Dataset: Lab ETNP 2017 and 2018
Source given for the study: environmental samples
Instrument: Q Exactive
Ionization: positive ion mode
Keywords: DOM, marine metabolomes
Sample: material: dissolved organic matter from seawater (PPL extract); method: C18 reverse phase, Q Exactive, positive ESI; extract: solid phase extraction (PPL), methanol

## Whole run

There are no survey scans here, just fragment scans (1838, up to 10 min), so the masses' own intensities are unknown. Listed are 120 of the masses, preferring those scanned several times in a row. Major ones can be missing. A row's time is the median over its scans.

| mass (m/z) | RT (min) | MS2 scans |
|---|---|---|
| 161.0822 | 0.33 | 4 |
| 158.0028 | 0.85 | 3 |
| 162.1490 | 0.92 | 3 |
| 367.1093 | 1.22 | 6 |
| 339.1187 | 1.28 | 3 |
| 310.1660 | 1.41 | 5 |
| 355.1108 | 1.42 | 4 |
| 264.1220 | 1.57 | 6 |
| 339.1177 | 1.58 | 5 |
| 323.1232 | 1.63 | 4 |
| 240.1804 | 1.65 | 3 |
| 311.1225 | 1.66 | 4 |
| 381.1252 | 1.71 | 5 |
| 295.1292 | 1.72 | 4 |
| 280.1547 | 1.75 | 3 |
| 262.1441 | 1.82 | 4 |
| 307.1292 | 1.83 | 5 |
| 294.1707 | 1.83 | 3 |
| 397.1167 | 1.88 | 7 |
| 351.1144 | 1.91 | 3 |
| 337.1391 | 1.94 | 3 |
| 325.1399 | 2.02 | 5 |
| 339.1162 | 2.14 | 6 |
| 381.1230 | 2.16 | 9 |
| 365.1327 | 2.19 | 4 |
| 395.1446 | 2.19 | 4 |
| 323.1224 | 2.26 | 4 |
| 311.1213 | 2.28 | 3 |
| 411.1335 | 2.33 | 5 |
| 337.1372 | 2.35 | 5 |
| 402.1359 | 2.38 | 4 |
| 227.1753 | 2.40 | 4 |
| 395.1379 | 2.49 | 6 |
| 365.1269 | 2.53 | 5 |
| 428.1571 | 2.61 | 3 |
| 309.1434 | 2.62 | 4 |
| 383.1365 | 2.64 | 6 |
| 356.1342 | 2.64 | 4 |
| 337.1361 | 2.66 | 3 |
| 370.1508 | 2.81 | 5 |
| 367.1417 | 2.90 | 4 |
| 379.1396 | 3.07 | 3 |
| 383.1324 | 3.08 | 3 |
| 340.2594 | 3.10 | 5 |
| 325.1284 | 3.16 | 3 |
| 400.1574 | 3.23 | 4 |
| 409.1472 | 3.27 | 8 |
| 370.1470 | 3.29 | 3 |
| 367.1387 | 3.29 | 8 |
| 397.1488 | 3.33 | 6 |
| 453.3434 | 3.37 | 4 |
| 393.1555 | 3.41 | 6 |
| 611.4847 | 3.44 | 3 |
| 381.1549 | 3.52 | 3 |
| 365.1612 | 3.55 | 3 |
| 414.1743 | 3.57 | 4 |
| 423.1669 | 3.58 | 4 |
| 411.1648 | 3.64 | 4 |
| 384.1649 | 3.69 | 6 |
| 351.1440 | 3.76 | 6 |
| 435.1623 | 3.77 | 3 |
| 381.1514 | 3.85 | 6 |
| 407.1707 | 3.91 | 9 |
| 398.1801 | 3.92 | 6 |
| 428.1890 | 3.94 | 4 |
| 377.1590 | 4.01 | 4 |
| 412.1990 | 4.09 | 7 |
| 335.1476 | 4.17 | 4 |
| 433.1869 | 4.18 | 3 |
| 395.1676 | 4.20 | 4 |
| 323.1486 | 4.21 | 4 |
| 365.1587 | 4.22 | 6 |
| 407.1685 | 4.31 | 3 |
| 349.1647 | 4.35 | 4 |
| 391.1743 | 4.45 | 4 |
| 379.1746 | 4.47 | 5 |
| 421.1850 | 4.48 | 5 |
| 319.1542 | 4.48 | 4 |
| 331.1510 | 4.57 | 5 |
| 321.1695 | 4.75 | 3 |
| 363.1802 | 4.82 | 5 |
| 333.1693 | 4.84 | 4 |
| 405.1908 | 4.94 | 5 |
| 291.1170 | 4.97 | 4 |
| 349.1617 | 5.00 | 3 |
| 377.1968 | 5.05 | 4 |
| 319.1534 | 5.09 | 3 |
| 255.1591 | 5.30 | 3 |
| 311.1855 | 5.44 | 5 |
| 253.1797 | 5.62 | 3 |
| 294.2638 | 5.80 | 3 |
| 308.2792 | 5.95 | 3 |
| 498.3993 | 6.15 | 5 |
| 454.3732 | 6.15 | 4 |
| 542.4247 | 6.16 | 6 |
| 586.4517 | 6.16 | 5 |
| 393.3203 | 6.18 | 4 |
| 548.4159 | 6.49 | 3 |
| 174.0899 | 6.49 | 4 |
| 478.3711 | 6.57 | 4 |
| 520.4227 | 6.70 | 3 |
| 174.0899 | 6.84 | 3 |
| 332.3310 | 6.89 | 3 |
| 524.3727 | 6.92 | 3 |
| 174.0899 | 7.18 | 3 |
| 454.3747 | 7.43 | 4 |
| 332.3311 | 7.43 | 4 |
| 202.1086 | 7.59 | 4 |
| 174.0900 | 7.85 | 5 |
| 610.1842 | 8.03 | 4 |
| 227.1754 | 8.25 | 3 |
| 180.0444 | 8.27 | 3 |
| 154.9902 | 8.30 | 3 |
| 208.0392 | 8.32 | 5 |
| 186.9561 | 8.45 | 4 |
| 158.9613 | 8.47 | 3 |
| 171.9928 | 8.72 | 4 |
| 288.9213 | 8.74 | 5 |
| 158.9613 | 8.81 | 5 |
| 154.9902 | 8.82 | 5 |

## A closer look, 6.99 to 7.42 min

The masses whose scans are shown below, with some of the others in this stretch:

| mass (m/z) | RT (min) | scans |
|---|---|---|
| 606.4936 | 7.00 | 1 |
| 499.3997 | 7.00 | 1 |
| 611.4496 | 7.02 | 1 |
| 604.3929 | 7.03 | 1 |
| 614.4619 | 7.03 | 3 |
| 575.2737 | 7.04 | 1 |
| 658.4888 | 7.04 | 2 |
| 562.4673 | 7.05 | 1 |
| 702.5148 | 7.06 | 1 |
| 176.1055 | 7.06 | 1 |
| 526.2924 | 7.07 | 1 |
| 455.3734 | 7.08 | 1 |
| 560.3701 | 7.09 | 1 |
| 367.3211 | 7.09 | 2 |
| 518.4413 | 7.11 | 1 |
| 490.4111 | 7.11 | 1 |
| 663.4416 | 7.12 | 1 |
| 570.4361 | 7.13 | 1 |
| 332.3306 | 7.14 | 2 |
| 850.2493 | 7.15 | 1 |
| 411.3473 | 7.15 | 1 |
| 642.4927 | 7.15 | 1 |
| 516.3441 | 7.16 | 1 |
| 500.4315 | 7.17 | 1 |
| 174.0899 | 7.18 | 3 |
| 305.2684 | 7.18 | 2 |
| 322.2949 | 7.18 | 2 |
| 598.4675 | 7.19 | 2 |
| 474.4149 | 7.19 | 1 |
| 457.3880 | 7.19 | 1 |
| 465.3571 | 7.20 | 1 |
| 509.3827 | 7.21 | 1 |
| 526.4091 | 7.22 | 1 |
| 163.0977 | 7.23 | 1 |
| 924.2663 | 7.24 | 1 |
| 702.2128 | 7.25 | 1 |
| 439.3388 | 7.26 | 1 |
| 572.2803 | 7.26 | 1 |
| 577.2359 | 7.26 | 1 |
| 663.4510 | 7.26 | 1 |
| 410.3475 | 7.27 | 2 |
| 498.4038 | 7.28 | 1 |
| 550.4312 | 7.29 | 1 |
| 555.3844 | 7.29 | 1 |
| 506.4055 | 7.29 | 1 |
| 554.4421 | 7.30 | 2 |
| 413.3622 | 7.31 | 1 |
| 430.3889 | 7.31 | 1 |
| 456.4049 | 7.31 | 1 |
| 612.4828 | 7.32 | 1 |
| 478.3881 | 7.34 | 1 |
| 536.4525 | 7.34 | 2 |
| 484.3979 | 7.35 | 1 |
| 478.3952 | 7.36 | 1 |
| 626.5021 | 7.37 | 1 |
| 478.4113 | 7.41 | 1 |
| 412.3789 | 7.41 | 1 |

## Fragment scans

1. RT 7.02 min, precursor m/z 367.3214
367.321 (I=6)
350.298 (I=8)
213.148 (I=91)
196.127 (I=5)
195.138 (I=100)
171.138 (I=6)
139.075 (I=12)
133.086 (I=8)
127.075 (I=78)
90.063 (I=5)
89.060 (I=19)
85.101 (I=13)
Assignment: Tentative formulas, best first: C23H43O3+ 0.77. If C23H43O3+: fragments: 213.148 C12H21O3+, 195.138 C12H19O2+, 171.138 C10H19O2+, 139.075 C8H11O2+, 127.075 C7H11O2+, 85.101 C6H13+.

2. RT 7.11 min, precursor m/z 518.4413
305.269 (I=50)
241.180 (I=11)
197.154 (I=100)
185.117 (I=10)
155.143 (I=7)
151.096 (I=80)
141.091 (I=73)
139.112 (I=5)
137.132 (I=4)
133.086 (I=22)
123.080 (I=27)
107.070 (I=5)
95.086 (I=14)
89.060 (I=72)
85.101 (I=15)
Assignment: C29H60NO6+; most likely C29H56O6 as [M+NH4]+. No structure assigned. Confidence 0.99.
Peak formulas, by exact mass:
- 85.101 C6H13+
- 95.086 C7H11+
- 107.070 C4H11O3+
- 123.080 C8H11O+
- 137.132 C10H17+
- 139.112 C9H15O+
- 141.091 C8H13O2+
- 151.096 C6H15O4+
- 155.143 C10H19O+
- 185.117 C10H17O3+
- 197.154 C12H21O2+
- 241.180 C14H25O3+
- 305.269 C17H37O4+

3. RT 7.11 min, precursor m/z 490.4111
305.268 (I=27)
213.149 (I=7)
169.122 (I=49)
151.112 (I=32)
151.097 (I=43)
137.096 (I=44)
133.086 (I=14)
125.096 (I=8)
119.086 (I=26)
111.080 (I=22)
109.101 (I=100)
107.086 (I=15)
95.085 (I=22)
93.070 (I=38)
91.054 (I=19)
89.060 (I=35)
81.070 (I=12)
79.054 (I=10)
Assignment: Tentative formulas, best first: C27H56NO6+ 0.63. Top candidate: [M+NH4]+ of C27H52O6. If C27H56NO6+: fragments: 305.268 C17H37O4+, 213.149 C12H21O3+, 169.122 C10H17O2+, 151.112 C10H15O+, 151.097 C6H15O4+, 137.096 C9H13O+, 125.096 C8H13O+, 119.086 C9H11+, 111.080 C7H11O+, 109.101 C8H13+, 107.086 C8H11+, 95.085 C7H11+, 93.070 C7H9+, 91.054 C7H7+, 81.070 C6H9+, 79.054 C6H7+.

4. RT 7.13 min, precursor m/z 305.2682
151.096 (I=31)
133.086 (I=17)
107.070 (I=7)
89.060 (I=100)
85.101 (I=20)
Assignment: Composition C17H37O4+; not identified further. Confidence 1.00. Class: Organooxygen compounds.
Peak formulas, by exact mass:
- 85.101 C6H13+
- 107.070 C4H11O3+
- 151.096 C6H15O4+

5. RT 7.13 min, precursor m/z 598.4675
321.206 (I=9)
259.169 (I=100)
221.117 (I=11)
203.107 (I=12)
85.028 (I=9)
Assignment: Ion formula probably C34H64NO7+. This scan alone may not settle the call. Confidence 0.73.
Peak formulas, by exact mass:
- 85.028 C4H5O2+
- 203.107 C13H15O2+
- 221.117 C13H17O3+
- 259.169 C17H23O2+
- 321.206 C19H29O4+

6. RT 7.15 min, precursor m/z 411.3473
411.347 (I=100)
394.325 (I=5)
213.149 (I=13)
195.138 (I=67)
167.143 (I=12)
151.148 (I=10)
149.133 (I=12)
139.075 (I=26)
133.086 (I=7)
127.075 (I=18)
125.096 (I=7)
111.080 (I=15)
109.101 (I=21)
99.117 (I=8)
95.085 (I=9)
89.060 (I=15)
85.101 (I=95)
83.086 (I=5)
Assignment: Ion formula probably C25H47O4+. Confidence 0.67.
Peak formulas, by exact mass:
- 83.086 C6H11+
- 85.101 C6H13+
- 95.085 C7H11+
- 99.117 C7H15+
- 109.101 C8H13+
- 111.080 C7H11O+
- 125.096 C8H13O+
- 127.075 C7H11O2+
- 139.075 C8H11O2+
- 149.133 C11H17+
- 151.148 C11H19+
- 167.143 C11H19O+
- 195.138 C12H19O2+
- 213.149 C12H21O3+
- 411.347 precursor

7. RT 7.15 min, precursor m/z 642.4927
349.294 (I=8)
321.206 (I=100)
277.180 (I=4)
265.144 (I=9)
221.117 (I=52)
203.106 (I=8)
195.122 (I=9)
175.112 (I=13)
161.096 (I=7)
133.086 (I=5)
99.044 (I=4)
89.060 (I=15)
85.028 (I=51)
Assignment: C36H68NO8+; most likely C36H64O8 as [M+NH4]+. No structure assigned. Confidence 0.82.
Peak formulas, by exact mass:
- 85.028 C4H5O2+
- 99.044 C5H7O2+
- 161.096 C11H13O+
- 175.112 C12H15O+
- 195.122 C8H19O5+
- 203.106 C13H15O2+
- 221.117 C13H17O3+
- 265.144 C15H21O4+
- 277.180 C17H25O3+
- 321.206 C19H29O4+
- 349.294 C19H41O5+

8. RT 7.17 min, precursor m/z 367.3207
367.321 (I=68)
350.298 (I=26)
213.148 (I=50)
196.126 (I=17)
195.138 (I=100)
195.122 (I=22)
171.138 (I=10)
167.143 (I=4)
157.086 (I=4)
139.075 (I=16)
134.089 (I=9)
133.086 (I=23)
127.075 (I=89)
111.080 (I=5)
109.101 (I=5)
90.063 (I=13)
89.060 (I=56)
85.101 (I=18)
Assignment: Small ions: 171.138 C10H19O2+, 133.086 C6H13O3+, 127.075 C7H11O2+, 109.101 C8H13+, 89.060 C4H9O2+, 85.101 C6H13+. Often a marker: 133.086 (polyethylene glycol unit), 89.060 (polyethylene glycol unit); isomers are possible.

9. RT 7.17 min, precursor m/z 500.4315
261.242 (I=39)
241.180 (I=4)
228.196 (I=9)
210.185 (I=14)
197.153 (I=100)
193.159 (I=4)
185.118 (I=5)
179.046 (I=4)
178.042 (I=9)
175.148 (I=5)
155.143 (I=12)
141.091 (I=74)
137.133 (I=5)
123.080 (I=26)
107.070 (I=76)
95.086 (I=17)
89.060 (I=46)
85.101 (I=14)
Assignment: Ion formula probably C29H58NO5+. Confidence 0.54.
Peak formulas, by exact mass:
- 85.101 C6H13+
- 95.086 C7H11+
- 107.070 C4H11O3+
- 123.080 C8H11O+
- 137.133 C10H17+
- 141.091 C8H13O2+
- 155.143 C10H19O+
- 175.148 C13H19+
- 185.118 C10H17O3+
- 193.159 C13H21O+
- 197.153 C12H21O2+
- 210.185 C13H24NO+
- 228.196 C13H26NO2+
- 241.180 C14H25O3+
- 261.242 C15H33O3+

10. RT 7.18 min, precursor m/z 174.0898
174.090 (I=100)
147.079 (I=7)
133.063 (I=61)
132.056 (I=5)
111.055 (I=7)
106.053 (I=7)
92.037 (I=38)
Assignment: Losses from the precursor: HCN to 147.079. Small ions: 132.056 C7H6N3+.

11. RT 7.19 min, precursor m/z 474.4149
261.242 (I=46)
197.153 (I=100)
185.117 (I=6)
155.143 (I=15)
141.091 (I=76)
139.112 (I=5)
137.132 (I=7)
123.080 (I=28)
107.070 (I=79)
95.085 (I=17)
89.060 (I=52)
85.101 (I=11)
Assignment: C27H56NO5+; most likely C27H52O5 as [M+NH4]+. No structure assigned. Confidence 0.99.
Peak formulas, by exact mass:
- 85.101 C6H13+
- 95.085 C7H11+
- 107.070 C4H11O3+
- 123.080 C8H11O+
- 137.132 C10H17+
- 139.112 C9H15O+
- 141.091 C8H13O2+
- 155.143 C10H19O+
- 185.117 C10H17O3+
- 197.153 C12H21O2+
- 261.242 C15H33O3+

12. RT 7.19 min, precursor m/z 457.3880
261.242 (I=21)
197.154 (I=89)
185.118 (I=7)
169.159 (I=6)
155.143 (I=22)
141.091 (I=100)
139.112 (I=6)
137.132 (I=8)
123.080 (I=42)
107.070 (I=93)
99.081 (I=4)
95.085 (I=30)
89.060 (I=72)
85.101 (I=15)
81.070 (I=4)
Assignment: Appears at about the same time as scan 11, and together they fit one molecule, C27H52O5, as [M+NH4]+ there and [M+H]+ here. That would make the ion C27H53O5+.
Peak formulas, by exact mass:
- 81.070 C6H9+
- 85.101 C6H13+
- 95.085 C7H11+
- 99.081 C6H11O+
- 107.070 C4H11O3+
- 123.080 C8H11O+
- 137.132 C10H17+
- 139.112 C9H15O+
- 141.091 C8H13O2+
- 155.143 C10H19O+
- 169.159 C11H21O+
- 185.118 C10H17O3+
- 197.154 C12H21O2+
- 261.242 C15H33O3+

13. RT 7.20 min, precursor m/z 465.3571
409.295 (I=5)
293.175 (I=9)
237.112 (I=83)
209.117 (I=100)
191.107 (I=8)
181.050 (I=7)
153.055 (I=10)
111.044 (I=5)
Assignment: C28H49O5+ fits the precursor's mass; [M+H]+ of C28H48O5. Structure not assigned.
Peak formulas, by exact mass:
- 111.044 C6H7O2+
- 153.055 C8H9O3+
- 181.050 C9H9O4+
- 191.107 C12H15O2+
- 209.117 C12H17O3+
- 237.112 C13H17O4+
- 293.175 C17H25O4+
- 409.295 C24H41O5+

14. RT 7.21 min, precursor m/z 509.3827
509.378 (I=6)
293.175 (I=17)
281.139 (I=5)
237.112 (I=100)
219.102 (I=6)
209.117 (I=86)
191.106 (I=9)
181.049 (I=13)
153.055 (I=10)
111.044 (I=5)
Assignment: Ion formula probably C30H53O6+. Confidence 0.84.
Peak formulas, by exact mass:
- 111.044 C6H7O2+
- 153.055 C8H9O3+
- 181.049 C9H9O4+
- 191.106 C12H15O2+
- 209.117 C12H17O3+
- 219.102 C13H15O3+
- 237.112 C13H17O4+
- 281.139 C15H21O5+
- 293.175 C17H25O4+

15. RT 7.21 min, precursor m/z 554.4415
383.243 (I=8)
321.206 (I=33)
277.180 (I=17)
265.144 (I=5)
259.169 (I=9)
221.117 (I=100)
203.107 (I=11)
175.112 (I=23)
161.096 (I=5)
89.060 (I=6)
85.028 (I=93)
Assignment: C32H60NO6+; most likely C32H56O6 as [M+NH4]+. No structure assigned. Confidence 0.75.
Peak formulas, by exact mass:
- 85.028 C4H5O2+
- 161.096 C11H13O+
- 175.112 C12H15O+
- 203.107 C13H15O2+
- 221.117 C13H17O3+
- 259.169 C17H23O2+
- 265.144 C15H21O4+
- 277.180 C17H25O3+
- 383.243 C21H35O6+

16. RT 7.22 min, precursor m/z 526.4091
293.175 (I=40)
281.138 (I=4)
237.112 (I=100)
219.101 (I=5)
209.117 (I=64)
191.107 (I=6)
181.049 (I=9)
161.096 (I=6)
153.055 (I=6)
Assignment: Ion formula probably C30H56NO6+. Another ion of the same compound would help confirm this. Confidence 0.70.
Peak formulas, by exact mass:
- 153.055 C8H9O3+
- 161.096 C11H13O+
- 181.049 C9H9O4+
- 191.107 C12H15O2+
- 209.117 C12H17O3+
- 219.101 C13H15O3+
- 237.112 C13H17O4+
- 281.138 C15H21O5+

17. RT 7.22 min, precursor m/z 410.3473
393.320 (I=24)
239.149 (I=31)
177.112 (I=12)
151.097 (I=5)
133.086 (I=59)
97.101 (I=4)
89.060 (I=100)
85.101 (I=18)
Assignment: [M+NH4]+ of C21H44O6; a weak lead is 2-[2-[2-[2-(2-undecoxyethoxy)ethoxy]ethoxy]ethoxy]ethanol, CCCCCCCCCCCOCCOCCOCCOCCOCCO or something close to it. Confidence 0.66.
Peak formulas, by exact mass:
- 85.101 C6H13+
- 97.101 C7H13+
- 151.097 C6H15O4+
- 239.149 C10H23O6+
- 393.320 C21H45O6+

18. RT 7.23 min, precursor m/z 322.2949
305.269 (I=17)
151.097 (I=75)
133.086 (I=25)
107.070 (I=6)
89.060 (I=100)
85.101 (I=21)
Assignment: [M+NH4]+ of C17H36O4; a weak lead is 2-[2-(2-undecoxyethoxy)ethoxy]ethanol, CCCCCCCCCCCOCCOCCOCCO or something close to it. Confidence 0.69.
Peak formulas, by exact mass:
- 85.101 C6H13+
- 107.070 C4H11O3+
- 151.097 C6H15O4+
- 305.269 C17H37O4+

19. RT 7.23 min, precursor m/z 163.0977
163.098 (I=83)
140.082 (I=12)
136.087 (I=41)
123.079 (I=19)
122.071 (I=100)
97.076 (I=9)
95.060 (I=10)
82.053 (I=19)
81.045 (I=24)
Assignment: Composition C8H11N4+; not identified further. Confidence 1.00.
Peak formulas, by exact mass:
- 81.045 C4H5N2+
- 95.060 C5H7N2+
- 97.076 C5H9N2+
- 122.071 C6H8N3+
- 123.079 C6H9N3+•
- 136.087 C7H10N3+
- 163.098 precursor

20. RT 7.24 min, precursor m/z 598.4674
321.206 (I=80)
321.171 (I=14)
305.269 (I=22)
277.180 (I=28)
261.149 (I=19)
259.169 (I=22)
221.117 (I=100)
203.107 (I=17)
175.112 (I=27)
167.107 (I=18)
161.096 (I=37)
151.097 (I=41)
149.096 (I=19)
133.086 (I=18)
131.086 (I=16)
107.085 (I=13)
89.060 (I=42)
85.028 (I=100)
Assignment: C34H64NO7+; most likely C34H60O7 as [M+NH4]+. No structure assigned. Confidence 0.72.
Peak formulas, by exact mass:
- 85.028 C4H5O2+
- 107.085 C8H11+
- 131.086 C10H11+
- 149.096 C10H13O+
- 151.097 C6H15O4+
- 161.096 C11H13O+
- 167.107 C10H15O2+
- 175.112 C12H15O+
- 203.107 C13H15O2+
- 221.117 C13H17O3+
- 259.169 C17H23O2+
- 261.149 C16H21O3+
- 277.180 C17H25O3+
- 305.269 C17H37O4+
- 321.171 C18H25O5+
- 321.206 C19H29O4+

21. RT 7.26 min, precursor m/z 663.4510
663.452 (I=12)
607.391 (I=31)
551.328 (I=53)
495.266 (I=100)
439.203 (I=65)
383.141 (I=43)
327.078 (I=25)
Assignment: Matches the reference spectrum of Tris(2,4-di-tert-butylphenyl)phosphate. Formula C42H63O4P, ion [M+H]+, structure CC(C)(C)c1ccc(OP(=O)(Oc2ccc(C(C)(C)C)cc2C(C)(C)C)Oc2ccc(C(C)(C)C)cc2C(C)(C)C)c(C(C)(C)C)c1.
Peak formulas, by exact mass:
- 383.141 C22H24O4P+
- 439.203 C26H32O4P+
- 495.266 C30H40O4P+
- 551.328 C34H48O4P+
- 607.391 C38H56O4P+
- 663.452 precursor

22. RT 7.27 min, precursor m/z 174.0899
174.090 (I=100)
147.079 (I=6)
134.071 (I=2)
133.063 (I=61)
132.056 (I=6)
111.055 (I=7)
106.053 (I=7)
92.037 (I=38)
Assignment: Losses from the precursor: HCN to 147.079. Small ions: 132.056 C7H6N3+.

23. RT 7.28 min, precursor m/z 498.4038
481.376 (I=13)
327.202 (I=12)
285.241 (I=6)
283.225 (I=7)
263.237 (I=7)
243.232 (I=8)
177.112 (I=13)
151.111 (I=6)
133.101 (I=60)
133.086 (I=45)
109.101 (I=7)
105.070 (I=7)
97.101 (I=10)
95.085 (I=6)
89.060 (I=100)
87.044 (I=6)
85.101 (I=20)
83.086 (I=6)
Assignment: Small ions: 133.101 C10H13+, 133.086 C6H13O3+, 109.101 C8H13+, 105.070 C8H9+, 97.101 C7H13+, 95.085 C7H11+, 89.060 C4H9O2+, 87.044 C4H7O2+, 85.101 C6H13+, 83.086 C6H11+. Often a marker: 133.086 (polyethylene glycol unit), 89.060 (polyethylene glycol unit); isomers are possible.

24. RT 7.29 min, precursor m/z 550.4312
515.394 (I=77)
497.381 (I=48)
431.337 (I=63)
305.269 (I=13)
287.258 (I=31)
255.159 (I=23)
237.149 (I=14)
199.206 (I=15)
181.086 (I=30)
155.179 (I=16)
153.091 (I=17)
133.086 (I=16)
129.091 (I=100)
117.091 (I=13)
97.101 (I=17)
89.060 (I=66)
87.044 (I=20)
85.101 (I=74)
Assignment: C29H60NO8+; most likely C29H56O8 as [M+NH4]+. No structure assigned. Confidence 0.99.
Peak formulas, by exact mass:
- 85.101 C6H13+
- 87.044 C4H7O2+
- 97.101 C7H13+
- 117.091 C6H13O2+
- 129.091 C7H13O2+
- 153.091 C9H13O2+
- 155.179 C11H23+
- 181.086 C10H13O3+
- 199.206 C13H27O+
- 237.149 C14H21O3+
- 255.159 C14H23O4+
- 287.258 C17H35O3+
- 305.269 C17H37O4+
- 431.337 C24H47O6+
- 515.394 C29H55O7+

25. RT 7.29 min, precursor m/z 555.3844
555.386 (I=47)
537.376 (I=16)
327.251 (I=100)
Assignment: Elutes with scan 24, and the two masses fit one molecule, C29H56O8, as [M+NH4]+ there and [M+Na]+ here. So this ion is probably C29H56NaO8+.
Peak formulas, by exact mass:
- 327.251 C17H36NaO4+
- 537.376 C29H54NaO7+
- 555.386 precursor

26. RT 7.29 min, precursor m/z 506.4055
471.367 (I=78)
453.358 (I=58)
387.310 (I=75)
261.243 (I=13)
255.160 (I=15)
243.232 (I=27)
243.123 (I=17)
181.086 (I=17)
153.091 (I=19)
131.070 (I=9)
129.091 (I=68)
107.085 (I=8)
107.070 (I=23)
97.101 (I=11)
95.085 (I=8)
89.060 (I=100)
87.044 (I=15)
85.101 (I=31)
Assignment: Ion formula probably C27H56NO7+. Confidence 0.54.
Peak formulas, by exact mass:
- 85.101 C6H13+
- 87.044 C4H7O2+
- 95.085 C7H11+
- 97.101 C7H13+
- 107.070 C4H11O3+
- 107.085 C8H11+
- 129.091 C7H13O2+
- 131.070 C6H11O3+
- 153.091 C9H13O2+
- 181.086 C10H13O3+
- 243.123 C12H19O5+
- 243.232 C15H31O2+
- 255.160 C14H23O4+
- 261.243 C15H33O3+
- 387.310 C22H43O5+
- 453.358 C27H49O5+
- 471.367 C27H51O6+

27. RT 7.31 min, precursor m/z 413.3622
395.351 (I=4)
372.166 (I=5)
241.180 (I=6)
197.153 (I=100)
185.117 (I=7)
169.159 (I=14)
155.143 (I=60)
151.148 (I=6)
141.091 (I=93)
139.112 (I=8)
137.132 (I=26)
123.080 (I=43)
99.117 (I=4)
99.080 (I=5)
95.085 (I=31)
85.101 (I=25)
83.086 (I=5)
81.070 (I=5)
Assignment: C25H49O4+; most likely C25H48O4 as [M+H]+. No structure assigned. Confidence 0.99.
Peak formulas, by exact mass:
- 81.070 C6H9+
- 83.086 C6H11+
- 85.101 C6H13+
- 95.085 C7H11+
- 99.080 C6H11O+
- 99.117 C7H15+
- 123.080 C8H11O+
- 137.132 C10H17+
- 139.112 C9H15O+
- 141.091 C8H13O2+
- 151.148 C11H19+
- 155.143 C10H19O+
- 169.159 C11H21O+
- 185.117 C10H17O3+
- 197.153 C12H21O2+
- 241.180 C14H25O3+
- 395.351 C25H47O3+

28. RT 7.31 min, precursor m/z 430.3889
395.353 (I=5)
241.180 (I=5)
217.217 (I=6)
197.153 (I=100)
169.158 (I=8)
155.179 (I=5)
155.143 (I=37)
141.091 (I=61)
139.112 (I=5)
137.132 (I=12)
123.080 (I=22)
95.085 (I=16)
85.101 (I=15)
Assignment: Comes out with scan 27, and together they fit one molecule, C25H48O4, as [M+H]+ there and [M+NH4]+ here. So this ion is probably C25H52NO4+.
Peak formulas, by exact mass:
- 85.101 C6H13+
- 95.085 C7H11+
- 123.080 C8H11O+
- 137.132 C10H17+
- 139.112 C9H15O+
- 141.091 C8H13O2+
- 155.143 C10H19O+
- 155.179 C11H23+
- 169.158 C11H21O+
- 197.153 C12H21O2+
- 217.217 C13H29O2+
- 395.353 C25H47O3+

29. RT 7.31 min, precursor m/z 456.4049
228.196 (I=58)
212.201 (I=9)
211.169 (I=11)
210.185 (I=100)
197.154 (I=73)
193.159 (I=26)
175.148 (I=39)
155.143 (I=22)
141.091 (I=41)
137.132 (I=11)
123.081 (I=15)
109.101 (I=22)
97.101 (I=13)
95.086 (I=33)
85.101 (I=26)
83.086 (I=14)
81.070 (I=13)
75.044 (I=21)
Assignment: Ion formula probably C27H54NO4+. Confidence 0.63.
Peak formulas, by exact mass:
- 75.044 C3H7O2+
- 81.070 C6H9+
- 83.086 C6H11+
- 85.101 C6H13+
- 95.086 C7H11+
- 97.101 C7H13+
- 109.101 C8H13+
- 123.081 C8H11O+
- 137.132 C10H17+
- 141.091 C8H13O2+
- 155.143 C10H19O+
- 175.148 C13H19+
- 193.159 C13H21O+
- 197.154 C12H21O2+
- 210.185 C13H24NO+
- 211.169 C13H23O2+
- 212.201 C13H26NO+
- 228.196 C13H26NO2+

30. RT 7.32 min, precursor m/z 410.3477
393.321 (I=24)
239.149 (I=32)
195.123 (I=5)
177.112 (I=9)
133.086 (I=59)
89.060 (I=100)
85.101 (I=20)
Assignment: [M+NH4]+ of C21H44O6; a weak lead is 2-[2-[2-[2-(2-undecoxyethoxy)ethoxy]ethoxy]ethoxy]ethanol, CCCCCCCCCCCOCCOCCOCCOCCOCCO or something close to it. Confidence 0.66. Class: Organooxygen compounds.
Peak formulas, by exact mass:
- 85.101 C6H13+
- 195.123 C8H19O5+
- 239.149 C10H23O6+
- 393.321 C21H45O6+

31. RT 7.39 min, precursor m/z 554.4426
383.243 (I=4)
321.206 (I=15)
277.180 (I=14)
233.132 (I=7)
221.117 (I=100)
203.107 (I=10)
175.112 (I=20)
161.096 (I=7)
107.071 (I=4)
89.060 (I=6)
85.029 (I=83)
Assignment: C32H60NO6+; most likely C32H56O6 as [M+NH4]+. No structure assigned. Confidence 0.75.
Peak formulas, by exact mass:
- 85.029 C4H5O2+
- 107.071 C4H11O3+
- 161.096 C11H13O+
- 175.112 C12H15O+
- 203.107 C13H15O2+
- 221.117 C13H17O3+
- 233.132 C18H17+
- 277.180 C17H25O3+
- 383.243 C21H35O6+

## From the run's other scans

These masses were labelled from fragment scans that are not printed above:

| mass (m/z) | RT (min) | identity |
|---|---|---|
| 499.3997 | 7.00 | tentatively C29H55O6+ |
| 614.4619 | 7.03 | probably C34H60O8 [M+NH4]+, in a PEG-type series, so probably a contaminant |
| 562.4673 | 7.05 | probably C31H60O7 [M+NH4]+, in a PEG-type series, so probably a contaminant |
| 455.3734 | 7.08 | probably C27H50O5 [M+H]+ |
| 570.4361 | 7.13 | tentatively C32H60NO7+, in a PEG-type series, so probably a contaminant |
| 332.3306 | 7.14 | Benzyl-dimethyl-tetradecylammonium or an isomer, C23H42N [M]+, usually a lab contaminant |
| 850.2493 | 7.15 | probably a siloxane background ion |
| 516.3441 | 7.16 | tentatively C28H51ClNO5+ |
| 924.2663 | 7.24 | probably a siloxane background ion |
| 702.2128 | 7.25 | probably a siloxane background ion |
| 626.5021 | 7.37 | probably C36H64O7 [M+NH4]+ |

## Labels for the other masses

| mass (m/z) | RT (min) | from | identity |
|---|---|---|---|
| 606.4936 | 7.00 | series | likely a PEG-type polymer or detergent, in a series 44.026 Da apart in neutral mass |
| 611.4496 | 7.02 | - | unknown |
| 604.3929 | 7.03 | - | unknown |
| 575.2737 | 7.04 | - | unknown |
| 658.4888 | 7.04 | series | likely a PEG-type polymer or detergent, in a series 44.026 Da apart in neutral mass |
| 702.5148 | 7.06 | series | likely a PEG-type polymer or detergent, in a series 44.026 Da apart in neutral mass |
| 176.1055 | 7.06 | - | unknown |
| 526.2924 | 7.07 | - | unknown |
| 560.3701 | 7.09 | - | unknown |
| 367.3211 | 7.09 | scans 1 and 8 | unknown |
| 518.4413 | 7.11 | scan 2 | probably C29H56O6 [M+NH4]+, in a PEG-type series, so probably a contaminant |
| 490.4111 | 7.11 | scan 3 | unknown |
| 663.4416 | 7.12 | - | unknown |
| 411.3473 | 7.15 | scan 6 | tentatively C25H47O4+ |
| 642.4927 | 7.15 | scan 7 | probably C36H64O8 [M+NH4]+ |
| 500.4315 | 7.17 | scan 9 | tentatively C29H58NO5+ |
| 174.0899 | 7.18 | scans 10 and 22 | unknown |
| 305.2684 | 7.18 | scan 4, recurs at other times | C17H37O4+ (perhaps background, or a peak's tail) |
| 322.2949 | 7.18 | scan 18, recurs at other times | tentatively 2-[2-(2-undecoxyethoxy)ethoxy]ethanol or an isomer, C17H36O4 [M+NH4]+, usually a lab contaminant (perhaps background, or a peak's tail) |
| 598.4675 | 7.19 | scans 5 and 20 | probably C34H60O7 [M+NH4]+ |
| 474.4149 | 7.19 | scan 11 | probably C27H52O5 [M+NH4]+, in a PEG-type series, so probably a contaminant |
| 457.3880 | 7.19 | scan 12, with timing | probably [M+H]+ of the molecule that gives 474.4149 (C27H52O5), in a PEG-type series, so probably a contaminant |
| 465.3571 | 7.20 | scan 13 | probably C28H48O5 [M+H]+ |
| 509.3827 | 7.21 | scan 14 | tentatively C30H53O6+ |
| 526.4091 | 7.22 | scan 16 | tentatively C30H56NO6+, in a PEG-type series, so probably a contaminant |
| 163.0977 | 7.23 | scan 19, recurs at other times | C8H11N4+ (perhaps background, or a peak's tail) |
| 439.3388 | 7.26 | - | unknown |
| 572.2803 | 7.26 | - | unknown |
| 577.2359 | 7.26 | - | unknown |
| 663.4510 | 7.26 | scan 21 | putatively Tris(2,4-di-tert-butylphenyl)phosphate, C42H63O4P [M+H]+, usually a lab contaminant |
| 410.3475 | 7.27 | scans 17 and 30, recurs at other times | tentatively 2-[2-[2-[2-(2-undecoxyethoxy)ethoxy]ethoxy]ethoxy]ethanol or an isomer, C21H44O6 [M+NH4]+, usually a lab contaminant (perhaps background, or a peak's tail) |
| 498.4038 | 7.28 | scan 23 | unknown |
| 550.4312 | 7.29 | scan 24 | probably C29H56O8 [M+NH4]+ |
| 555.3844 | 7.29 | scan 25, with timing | probably [M+Na]+ of the molecule that gives 550.4312 (C29H56O8) |
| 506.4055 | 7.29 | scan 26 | tentatively C27H56NO7+ |
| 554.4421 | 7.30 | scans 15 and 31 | probably C32H56O6 [M+NH4]+ |
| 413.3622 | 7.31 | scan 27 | probably C25H48O4 [M+H]+ |
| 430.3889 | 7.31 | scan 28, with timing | probably [M+NH4]+ of the molecule that gives 413.3622 (C25H48O4) |
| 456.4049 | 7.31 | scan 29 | tentatively C27H54NO4+ |
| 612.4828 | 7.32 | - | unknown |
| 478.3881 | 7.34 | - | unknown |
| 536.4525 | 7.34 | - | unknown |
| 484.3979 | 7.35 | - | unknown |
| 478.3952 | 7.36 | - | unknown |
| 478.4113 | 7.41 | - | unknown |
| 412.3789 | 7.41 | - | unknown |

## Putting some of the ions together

- At 7.19 min, 2 masses probably come from one molecule, C27H52O5, in a PEG-type series, so probably a contaminant: 474.4149 [M+NH4]+ and 457.3880 [M+H]+.
- At 7.29 min, 2 masses probably come from one molecule, C29H56O8: 550.4312 [M+NH4]+ and 555.3844 [M+Na]+.
- At 7.31 min, 2 masses probably come from one molecule, C25H48O4: 413.3622 [M+H]+ and 430.3889 [M+NH4]+.